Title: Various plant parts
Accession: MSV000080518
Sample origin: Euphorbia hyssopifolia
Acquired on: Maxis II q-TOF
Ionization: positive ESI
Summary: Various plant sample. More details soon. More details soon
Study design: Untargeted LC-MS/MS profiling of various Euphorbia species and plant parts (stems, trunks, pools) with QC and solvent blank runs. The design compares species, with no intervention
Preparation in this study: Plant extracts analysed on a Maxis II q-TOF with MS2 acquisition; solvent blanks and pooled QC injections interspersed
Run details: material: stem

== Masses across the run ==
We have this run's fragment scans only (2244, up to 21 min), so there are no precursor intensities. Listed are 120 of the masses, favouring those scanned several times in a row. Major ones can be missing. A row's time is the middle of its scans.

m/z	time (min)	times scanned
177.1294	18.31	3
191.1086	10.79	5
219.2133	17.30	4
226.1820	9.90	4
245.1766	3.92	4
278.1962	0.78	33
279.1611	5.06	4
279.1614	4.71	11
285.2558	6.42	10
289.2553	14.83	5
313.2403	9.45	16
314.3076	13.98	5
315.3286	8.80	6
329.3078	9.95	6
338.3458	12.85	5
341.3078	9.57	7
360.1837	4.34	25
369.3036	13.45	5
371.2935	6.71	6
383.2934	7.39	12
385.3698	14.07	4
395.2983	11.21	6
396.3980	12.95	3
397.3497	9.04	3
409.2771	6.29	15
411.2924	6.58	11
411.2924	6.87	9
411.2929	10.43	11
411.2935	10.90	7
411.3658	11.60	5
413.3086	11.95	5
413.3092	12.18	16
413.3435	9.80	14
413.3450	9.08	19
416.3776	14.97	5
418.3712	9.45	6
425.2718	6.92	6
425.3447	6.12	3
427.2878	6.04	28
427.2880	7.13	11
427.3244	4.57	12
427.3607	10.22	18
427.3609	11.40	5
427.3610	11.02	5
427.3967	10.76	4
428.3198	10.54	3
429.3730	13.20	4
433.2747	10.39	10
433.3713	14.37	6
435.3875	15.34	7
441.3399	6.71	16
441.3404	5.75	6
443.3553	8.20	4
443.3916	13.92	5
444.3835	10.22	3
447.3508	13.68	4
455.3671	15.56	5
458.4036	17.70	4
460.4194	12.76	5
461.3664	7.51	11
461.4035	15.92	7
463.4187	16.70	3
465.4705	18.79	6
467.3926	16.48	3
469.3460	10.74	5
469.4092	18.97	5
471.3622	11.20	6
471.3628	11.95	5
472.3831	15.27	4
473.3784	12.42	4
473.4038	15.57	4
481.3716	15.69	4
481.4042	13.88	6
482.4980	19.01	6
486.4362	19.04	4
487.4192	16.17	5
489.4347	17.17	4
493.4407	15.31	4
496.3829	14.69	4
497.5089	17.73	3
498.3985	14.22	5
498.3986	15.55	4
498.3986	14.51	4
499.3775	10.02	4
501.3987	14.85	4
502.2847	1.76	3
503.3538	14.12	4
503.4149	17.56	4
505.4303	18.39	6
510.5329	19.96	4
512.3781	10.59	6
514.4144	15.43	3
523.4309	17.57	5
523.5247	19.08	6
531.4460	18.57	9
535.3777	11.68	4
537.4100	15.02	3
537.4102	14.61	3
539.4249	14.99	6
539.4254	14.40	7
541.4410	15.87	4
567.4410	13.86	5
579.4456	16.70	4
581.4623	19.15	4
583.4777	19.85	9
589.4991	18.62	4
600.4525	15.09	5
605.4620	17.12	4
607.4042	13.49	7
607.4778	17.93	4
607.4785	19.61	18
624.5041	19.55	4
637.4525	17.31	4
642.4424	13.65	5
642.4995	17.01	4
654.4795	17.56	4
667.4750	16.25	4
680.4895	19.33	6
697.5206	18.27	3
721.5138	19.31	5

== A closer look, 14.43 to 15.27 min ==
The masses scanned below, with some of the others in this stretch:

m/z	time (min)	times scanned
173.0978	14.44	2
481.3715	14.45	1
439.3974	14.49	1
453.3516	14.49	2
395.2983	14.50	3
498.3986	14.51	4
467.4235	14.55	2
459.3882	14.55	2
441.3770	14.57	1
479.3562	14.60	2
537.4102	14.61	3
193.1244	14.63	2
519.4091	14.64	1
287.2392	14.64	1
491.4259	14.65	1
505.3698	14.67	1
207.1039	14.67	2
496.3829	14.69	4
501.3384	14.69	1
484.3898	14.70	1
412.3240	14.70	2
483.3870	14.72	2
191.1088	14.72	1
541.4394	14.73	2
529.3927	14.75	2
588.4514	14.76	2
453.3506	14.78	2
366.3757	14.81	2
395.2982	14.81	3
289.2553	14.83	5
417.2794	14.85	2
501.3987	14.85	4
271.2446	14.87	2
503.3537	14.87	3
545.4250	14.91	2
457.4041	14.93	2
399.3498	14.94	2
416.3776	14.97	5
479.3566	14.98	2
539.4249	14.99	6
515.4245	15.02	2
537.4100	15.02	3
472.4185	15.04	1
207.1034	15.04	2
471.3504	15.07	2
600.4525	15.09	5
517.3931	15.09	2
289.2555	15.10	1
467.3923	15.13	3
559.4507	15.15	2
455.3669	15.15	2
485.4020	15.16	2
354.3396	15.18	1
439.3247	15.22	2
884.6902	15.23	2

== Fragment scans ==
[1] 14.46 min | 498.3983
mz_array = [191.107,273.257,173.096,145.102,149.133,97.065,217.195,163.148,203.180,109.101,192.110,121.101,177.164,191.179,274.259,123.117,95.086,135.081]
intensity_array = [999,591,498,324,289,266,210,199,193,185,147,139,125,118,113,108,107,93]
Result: Ion C32H52NO3+, likely [M+NH4]+ of C32H48O3; structure open. (p = 0.90).
Peak formulas, by exact mass: 273.257 = C20H33+; 217.195 = C16H25+; 203.180 = C15H23+; 191.179 = C14H23+; 191.107 = C12H15O2+; 177.164 = C13H21+; 173.096 = C12H13O+; 163.148 = C12H19+; 145.102 = C11H13+; 135.081 = C9H11O+; 123.117 = C9H15+; 109.101 = C8H13+; 97.065 = C6H9O+; 95.086 = C7H11+

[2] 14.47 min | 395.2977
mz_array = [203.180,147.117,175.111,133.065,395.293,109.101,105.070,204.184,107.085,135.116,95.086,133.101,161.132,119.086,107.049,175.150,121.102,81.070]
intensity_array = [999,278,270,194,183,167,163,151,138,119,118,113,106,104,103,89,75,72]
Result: Ion formula probably C27H39O2+. (p = 0.53).
Peak formulas, by exact mass: 395.293 = C27H39O2+ (precursor); 203.180 = C15H23+; 175.111 = C12H15O+; 161.132 = C12H17+; 135.116 = C10H15+; 133.101 = C10H13+; 133.065 = C9H9O+; 119.086 = C9H11+; 109.101 = C8H13+; 107.085 = C8H11+; 107.049 = C7H7O+; 105.070 = C8H9+; 95.086 = C7H11+; 81.070 = C6H9+

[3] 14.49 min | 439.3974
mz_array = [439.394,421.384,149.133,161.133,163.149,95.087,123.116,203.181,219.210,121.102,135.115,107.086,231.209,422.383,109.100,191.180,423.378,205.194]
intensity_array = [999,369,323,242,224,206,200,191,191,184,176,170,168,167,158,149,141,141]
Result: Ion formula C31H51O+; adduct and structure open. (p = 1.00). Likely class: Prenol lipids.
Peak formulas, by exact mass: 439.394 = C31H51O+ (precursor); 421.384 = C31H49+; 219.210 = C16H27+; 191.180 = C14H23+; 163.149 = C12H19+; 161.133 = C12H17+; 109.100 = C8H13+; 107.086 = C8H11+; 95.087 = C7H11+

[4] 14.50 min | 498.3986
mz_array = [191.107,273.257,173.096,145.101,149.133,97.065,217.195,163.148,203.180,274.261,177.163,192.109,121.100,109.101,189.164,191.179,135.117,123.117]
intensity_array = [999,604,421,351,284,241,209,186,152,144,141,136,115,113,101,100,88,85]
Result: Ion C32H52NO3+, likely [M+NH4]+ of C32H48O3; structure open. (p = 0.90). Likely class: Prenol lipids.
Peak formulas, by exact mass: 273.257 = C20H33+; 217.195 = C16H25+; 203.180 = C15H23+; 191.179 = C14H23+; 191.107 = C12H15O2+; 189.164 = C14H21+; 177.163 = C13H21+; 173.096 = C12H13O+; 163.148 = C12H19+; 145.101 = C11H13+; 135.117 = C10H15+; 123.117 = C9H15+; 109.101 = C8H13+; 97.065 = C6H9O+

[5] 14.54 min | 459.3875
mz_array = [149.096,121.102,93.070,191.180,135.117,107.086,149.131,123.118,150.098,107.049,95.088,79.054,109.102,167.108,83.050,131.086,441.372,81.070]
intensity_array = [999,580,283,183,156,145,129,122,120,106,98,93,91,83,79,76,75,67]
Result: Ion C30H51O3+, likely [M+H]+ of C30H50O3; structure open. (p = 0.92).
Peak formulas, by exact mass: 441.372 = C30H49O2+; 191.180 = C14H23+; 167.108 = C10H15O2+; 149.096 = C10H13O+; 135.117 = C10H15+; 131.086 = C10H11+; 109.102 = C8H13+; 107.086 = C8H11+; 107.049 = C7H7O+; 93.070 = C7H9+; 83.050 = C5H7O+; 81.070 = C6H9+; 79.054 = C6H7+

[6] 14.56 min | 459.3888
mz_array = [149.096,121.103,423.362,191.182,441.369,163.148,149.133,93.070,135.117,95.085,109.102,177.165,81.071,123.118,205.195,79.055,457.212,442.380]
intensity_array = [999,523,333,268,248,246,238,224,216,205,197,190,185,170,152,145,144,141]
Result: Ion C30H51O3+, likely [M+H]+ of C30H50O3; structure open. (p = 0.92).
Peak formulas, by exact mass: 442.380 = C30H50O2+•; 423.362 = C30H47O+; 205.195 = C15H25+; 177.165 = C13H21+; 163.148 = C12H19+; 149.096 = C10H13O+; 135.117 = C10H15+; 109.102 = C8H13+; 95.085 = C7H11+; 93.070 = C7H9+; 79.055 = C6H7+

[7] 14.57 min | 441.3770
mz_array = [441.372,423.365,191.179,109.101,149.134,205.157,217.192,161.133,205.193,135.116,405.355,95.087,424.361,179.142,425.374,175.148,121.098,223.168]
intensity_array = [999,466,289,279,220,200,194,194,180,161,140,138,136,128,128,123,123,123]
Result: Ion formula C30H49O2+; adduct and structure open. This scan alone may not settle the call.

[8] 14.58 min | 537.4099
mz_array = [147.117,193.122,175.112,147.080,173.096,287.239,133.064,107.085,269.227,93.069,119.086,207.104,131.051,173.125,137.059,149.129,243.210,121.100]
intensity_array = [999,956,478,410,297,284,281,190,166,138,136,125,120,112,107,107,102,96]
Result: Ion formula probably C34H53N2O3+. This ion alone may not settle the call. (p = 0.78).
Peak formulas, by exact mass: 287.239 = C20H31O+; 269.227 = C20H29+; 243.210 = C18H27+; 207.104 = C15H13N+•; 193.122 = C12H17O2+; 175.112 = C12H15O+; 173.096 = C12H13O+; 147.080 = C10H11O+; 137.059 = C8H9O2+; 133.064 = C9H9O+; 119.086 = C9H11+; 107.085 = C8H11+; 93.069 = C7H9+

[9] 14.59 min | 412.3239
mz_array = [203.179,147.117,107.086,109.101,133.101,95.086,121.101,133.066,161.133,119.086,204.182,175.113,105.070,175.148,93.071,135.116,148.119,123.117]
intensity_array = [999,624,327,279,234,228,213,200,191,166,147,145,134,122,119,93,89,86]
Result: Ion C27H42NO2+, likely [M+NH4]+ of C27H38O2; structure open. (p = 0.94).
Peak formulas, by exact mass: 203.179 = C15H23+; 175.148 = C13H19+; 161.133 = C12H17+; 133.101 = C10H13+; 133.066 = C9H9O+; 123.117 = C9H15+; 119.086 = C9H11+; 109.101 = C8H13+; 107.086 = C8H11+; 105.070 = C8H9+; 95.086 = C7H11+; 93.071 = C7H9+

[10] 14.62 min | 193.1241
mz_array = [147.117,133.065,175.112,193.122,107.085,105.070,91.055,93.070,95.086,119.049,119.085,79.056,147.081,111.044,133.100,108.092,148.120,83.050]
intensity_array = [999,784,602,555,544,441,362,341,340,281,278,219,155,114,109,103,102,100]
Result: Ion formula C12H17O2+; adduct and structure open. (p = 1.00).
Peak formulas, by exact mass: 193.122 = C12H17O2+ (precursor); 175.112 = C12H15O+; 147.081 = C10H11O+; 133.065 = C9H9O+; 119.085 = C9H11+; 119.049 = C8H7O+; 111.044 = C6H7O2+; 107.085 = C8H11+; 105.070 = C8H9+; 95.086 = C7H11+; 93.070 = C7H9+; 91.055 = C7H7+; 83.050 = C5H7O+

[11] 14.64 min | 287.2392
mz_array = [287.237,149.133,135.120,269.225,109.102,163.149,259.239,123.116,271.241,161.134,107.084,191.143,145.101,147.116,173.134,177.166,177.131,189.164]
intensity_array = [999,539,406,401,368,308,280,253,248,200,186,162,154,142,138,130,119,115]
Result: Ion formula C20H31O+; adduct and structure open.

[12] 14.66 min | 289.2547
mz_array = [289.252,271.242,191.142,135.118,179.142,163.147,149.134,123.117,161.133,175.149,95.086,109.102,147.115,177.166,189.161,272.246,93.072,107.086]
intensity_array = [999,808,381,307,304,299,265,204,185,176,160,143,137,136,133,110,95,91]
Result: Ion formula C20H33O+; adduct and structure open. (p = 1.00).
Candidates for C20H32O [M+H]+, with the chance of each: C=C1CCC2OC2(C)CCC2C1CC2(C)C1CCCCC1, p=0.04; C=C1CCC2OC2(C)CCC(C)(CCC=C(C)C)C2CC12, p=0.04; C=C1CCC2OC2(C)CCC2C1CC2(C)CCC=C(C)C, p=0.03; not listed, p=0.89
Peak formulas, by exact mass: 289.252 = C20H33O+ (precursor); 271.242 = C20H31+; 175.149 = C13H19+; 161.133 = C12H17+; 135.118 = C10H15+; 123.117 = C9H15+; 109.102 = C8H13+; 107.086 = C8H11+; 95.086 = C7H11+

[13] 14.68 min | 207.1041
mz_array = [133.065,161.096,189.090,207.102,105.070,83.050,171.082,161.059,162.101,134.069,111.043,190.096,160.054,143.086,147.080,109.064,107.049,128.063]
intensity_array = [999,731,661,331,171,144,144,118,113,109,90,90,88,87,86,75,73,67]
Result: Ion C12H15O3+, likely [M+H]+ of C12H14O3; structure open. (p = 0.97).
Peak formulas, by exact mass: 207.102 = C12H15O3+ (precursor); 189.090 = C12H13O2+; 161.096 = C11H13O+; 147.080 = C10H11O+; 143.086 = C11H11+; 133.065 = C9H9O+; 111.043 = C6H7O2+; 107.049 = C7H7O+; 105.070 = C8H9+; 83.050 = C5H7O+

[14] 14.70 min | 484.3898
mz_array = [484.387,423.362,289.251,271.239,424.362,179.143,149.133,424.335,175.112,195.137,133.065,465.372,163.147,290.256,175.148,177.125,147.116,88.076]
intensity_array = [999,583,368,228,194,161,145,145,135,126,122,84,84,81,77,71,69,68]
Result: Ion formula probably C32H51O3+. The selected precursor is its M+1 isotope peak. (p = 0.76)

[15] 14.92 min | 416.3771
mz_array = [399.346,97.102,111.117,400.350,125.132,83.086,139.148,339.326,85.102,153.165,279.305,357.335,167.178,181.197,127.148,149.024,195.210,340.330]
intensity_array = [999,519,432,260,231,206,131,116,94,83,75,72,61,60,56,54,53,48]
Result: Ion C24H50NO4+, likely [M+NH4]+ of C24H46O4; structure open. (p = 0.99).
Peak formulas, by exact mass: 399.346 = C24H47O4+; 339.326 = C22H43O2+; 279.305 = C20H39+; 139.148 = C10H19+; 127.148 = C9H19+; 125.132 = C9H17+; 111.117 = C8H15+; 97.102 = C7H13+; 85.102 = C6H13+; 83.086 = C6H11+

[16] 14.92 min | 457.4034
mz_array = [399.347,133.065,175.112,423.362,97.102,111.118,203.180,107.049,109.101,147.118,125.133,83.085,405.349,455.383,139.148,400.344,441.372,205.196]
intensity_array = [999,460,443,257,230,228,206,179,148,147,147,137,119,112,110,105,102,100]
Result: Ion formula C26H53N2O4+; adduct and structure open. This ion alone may not settle the call. (p = 0.93).
Peak formulas, by exact mass: 405.349 = C25H45N2O2+; 400.344 = C23H46NO4+; 399.347 = C24H47O4+; 205.196 = C15H25+; 203.180 = C15H23+; 175.112 = C12H15O+; 139.148 = C10H19+; 133.065 = C9H9O+; 125.133 = C9H17+; 109.101 = C8H13+; 107.049 = C7H7O+; 97.102 = C7H13+; 83.085 = C6H11+

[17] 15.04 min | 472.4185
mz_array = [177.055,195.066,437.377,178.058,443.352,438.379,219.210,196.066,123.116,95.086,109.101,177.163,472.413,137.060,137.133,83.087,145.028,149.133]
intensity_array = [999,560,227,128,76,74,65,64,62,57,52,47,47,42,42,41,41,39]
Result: Ion formula C31H54NO2+; adduct and structure open. This scan alone may not settle the call. Some main peaks are unassigned, so the spectrum may be mixed.

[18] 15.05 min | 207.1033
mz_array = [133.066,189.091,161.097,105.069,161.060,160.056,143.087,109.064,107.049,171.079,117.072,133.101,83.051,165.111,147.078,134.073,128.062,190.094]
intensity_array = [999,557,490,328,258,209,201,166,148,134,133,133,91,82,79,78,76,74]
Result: Ion C12H15O3+, likely [M+H]+ of C12H14O3; structure open. (p = 0.95).
Peak formulas, by exact mass: 189.091 = C12H13O2+; 161.097 = C11H13O+; 161.060 = C10H9O2+; 133.101 = C10H13+; 133.066 = C9H9O+; 109.064 = C7H9O+; 107.049 = C7H7O+; 105.069 = C8H9+

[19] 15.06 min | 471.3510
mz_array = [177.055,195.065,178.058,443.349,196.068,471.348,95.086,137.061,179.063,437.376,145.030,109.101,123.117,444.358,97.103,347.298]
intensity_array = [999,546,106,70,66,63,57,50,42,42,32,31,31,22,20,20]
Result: Ion formula probably C30H47O4+. (p = 0.71).
Peak formulas, by exact mass: 471.348 = C30H47O4+ (precursor); 195.065 = C10H11O4+; 177.055 = C10H9O3+; 95.086 = C7H11+

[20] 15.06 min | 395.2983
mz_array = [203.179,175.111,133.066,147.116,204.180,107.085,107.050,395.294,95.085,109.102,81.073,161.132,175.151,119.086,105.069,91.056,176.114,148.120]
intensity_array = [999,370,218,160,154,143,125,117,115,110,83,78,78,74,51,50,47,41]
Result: Small ions: 161.132 C12H17+, 119.086 C9H11+, 107.085 C8H11+, 107.050 C7H7O+, 105.069 C8H9+, 95.085 C7H11+.

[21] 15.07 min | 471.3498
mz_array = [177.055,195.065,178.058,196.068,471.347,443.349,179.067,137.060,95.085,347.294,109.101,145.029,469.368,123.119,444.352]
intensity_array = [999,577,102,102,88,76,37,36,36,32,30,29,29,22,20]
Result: Ion formula probably C30H47O4+. (p = 0.71).
Peak formulas, by exact mass: 471.347 = C30H47O4+ (precursor); 195.065 = C10H11O4+; 177.055 = C10H9O3+

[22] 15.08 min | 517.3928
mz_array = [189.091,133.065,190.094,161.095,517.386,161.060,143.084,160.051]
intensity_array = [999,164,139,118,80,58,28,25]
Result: Ion formula probably C32H53O5+. This ion alone may not settle the call. (p = 0.73).
Peak formulas, by exact mass: 517.386 = C32H53O5+ (precursor); 189.091 = C12H13O2+; 161.060 = C10H9O2+; 133.065 = C9H9O+

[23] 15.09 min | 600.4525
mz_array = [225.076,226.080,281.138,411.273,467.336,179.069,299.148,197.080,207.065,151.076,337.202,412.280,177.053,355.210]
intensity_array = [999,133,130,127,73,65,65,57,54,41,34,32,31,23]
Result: Ion formula probably C33H62NO8+. (p = 0.66).
Peak formulas, by exact mass: 467.336 = C27H47O6+; 411.273 = C23H39O6+; 299.148 = C15H23O6+; 281.138 = C15H21O5+; 225.076 = C11H13O5+; 207.065 = C11H11O4+; 197.080 = C10H13O4+; 151.076 = C9H11O2+

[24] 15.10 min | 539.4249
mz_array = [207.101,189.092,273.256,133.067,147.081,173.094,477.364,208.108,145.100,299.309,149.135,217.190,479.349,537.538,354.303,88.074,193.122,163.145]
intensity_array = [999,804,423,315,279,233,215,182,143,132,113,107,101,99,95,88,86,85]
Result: Small ions: 163.145 C7H19N2O2+.

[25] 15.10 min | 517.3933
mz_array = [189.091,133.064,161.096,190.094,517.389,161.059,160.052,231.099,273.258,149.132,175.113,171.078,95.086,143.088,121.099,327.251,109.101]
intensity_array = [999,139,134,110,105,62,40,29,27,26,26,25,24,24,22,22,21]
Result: Ion formula probably C32H53O5+. This ion alone may not settle the call. (p = 0.58).
Peak formulas, by exact mass: 517.389 = C32H53O5+ (precursor); 189.091 = C12H13O2+; 161.096 = C11H13O+; 133.064 = C9H9O+

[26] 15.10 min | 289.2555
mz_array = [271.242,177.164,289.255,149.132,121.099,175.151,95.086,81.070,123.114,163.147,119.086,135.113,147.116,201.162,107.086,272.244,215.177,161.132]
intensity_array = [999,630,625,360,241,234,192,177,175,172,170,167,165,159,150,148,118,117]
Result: Neutral losses: H2O to 271.242. Candidate ion formulas, none certain: C20H33O+ 0.94. If C20H33O+: assigned product ions: 271.242 C20H31+, 177.164 C13H21+, 161.132 C12H17+, 119.086 C9H11+, 107.086 C8H11+, 95.086 C7H11+, 81.070 C6H9+.

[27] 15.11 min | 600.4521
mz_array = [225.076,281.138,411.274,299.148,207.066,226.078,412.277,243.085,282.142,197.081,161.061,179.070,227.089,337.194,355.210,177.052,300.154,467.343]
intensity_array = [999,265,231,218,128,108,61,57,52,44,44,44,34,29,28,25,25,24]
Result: Ion formula probably C33H62NO8+. (p = 0.66).
Peak formulas, by exact mass: 411.274 = C23H39O6+; 299.148 = C15H23O6+; 281.138 = C15H21O5+; 225.076 = C11H13O5+; 207.066 = C11H11O4+; 197.081 = C10H13O4+; 179.070 = C10H11O3+

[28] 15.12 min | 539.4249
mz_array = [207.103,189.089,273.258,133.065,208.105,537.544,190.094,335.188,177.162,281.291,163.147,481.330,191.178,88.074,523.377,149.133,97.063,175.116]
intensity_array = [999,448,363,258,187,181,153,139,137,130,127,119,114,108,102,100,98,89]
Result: Ion formula probably C34H55N2O3+.

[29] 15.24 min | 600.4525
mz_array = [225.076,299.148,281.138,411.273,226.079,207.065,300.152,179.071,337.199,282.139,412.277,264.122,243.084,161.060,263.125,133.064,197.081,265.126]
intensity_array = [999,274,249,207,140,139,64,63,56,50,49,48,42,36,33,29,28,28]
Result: Ion formula probably C33H62NO8+. (p = 0.66).
Peak formulas, by exact mass: 411.273 = C23H39O6+; 299.148 = C15H23O6+; 281.138 = C15H21O5+; 264.122 = C14H18NO4+; 225.076 = C11H13O5+; 207.065 = C11H11O4+; 179.071 = C10H11O3+

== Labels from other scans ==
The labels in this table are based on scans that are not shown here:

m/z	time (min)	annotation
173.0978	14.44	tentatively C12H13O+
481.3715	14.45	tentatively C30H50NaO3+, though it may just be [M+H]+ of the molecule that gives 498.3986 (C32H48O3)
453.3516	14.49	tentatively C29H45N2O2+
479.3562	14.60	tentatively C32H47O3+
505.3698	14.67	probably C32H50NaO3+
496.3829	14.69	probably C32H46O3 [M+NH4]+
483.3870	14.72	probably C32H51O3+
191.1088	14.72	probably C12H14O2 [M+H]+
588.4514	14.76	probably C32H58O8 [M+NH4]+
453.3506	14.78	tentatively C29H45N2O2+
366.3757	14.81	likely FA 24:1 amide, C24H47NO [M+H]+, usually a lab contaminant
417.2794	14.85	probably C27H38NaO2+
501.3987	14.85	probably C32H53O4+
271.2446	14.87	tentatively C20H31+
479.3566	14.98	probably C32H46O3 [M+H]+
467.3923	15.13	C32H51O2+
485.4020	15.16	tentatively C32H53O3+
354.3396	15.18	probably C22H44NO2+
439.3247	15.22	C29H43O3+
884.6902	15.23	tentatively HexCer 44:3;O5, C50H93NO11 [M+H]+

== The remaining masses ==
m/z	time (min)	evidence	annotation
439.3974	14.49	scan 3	C31H51O+
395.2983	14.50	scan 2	tentatively C27H39O2+
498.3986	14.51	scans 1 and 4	probably C32H48O3 [M+NH4]+
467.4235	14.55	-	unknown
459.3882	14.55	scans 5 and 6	probably C30H50O3 [M+H]+
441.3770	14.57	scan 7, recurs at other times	probably C30H49O2+ (perhaps background, or a peak's tail)
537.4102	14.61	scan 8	tentatively C34H53N2O3+
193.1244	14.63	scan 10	C12H17O2+
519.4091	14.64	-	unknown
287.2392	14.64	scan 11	probably C20H31O+
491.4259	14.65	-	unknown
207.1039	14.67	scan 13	probably C12H14O3 [M+H]+
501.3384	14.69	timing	probably [M+Na]+ of the molecule that gives 496.3829 (C32H46O3)
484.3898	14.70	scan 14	perhaps an isotope peak of C32H51O3+
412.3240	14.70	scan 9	probably C27H38O2 [M+NH4]+
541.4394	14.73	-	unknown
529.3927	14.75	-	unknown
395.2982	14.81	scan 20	unknown
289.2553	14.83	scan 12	C20H33O+
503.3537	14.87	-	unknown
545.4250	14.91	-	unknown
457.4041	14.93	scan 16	probably C26H53N2O4+
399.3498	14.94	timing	probably [M+H]+ of the molecule that gives 416.3776 (C24H46O4)
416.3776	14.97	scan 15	probably C24H46O4 [M+NH4]+
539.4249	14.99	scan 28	tentatively C34H55N2O3+
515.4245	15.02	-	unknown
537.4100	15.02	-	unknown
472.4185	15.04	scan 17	probably C31H54NO2+ (the spectrum may be mixed)
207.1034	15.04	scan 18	probably C12H14O3 [M+H]+
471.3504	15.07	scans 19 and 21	tentatively C30H47O4+
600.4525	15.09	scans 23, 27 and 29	tentatively C33H62NO8+
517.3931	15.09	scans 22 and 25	tentatively C32H53O5+
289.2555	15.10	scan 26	unknown
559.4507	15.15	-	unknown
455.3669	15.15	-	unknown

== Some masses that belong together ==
- At 14.69 min, 2 masses probably come from one molecule, C32H46O3: 496.3829 [M+NH4]+ and 501.3384 [M+Na]+.
- At 14.97 min, 2 masses probably come from one molecule, C24H46O4: 416.3776 [M+NH4]+ and 399.3498 [M+H]+.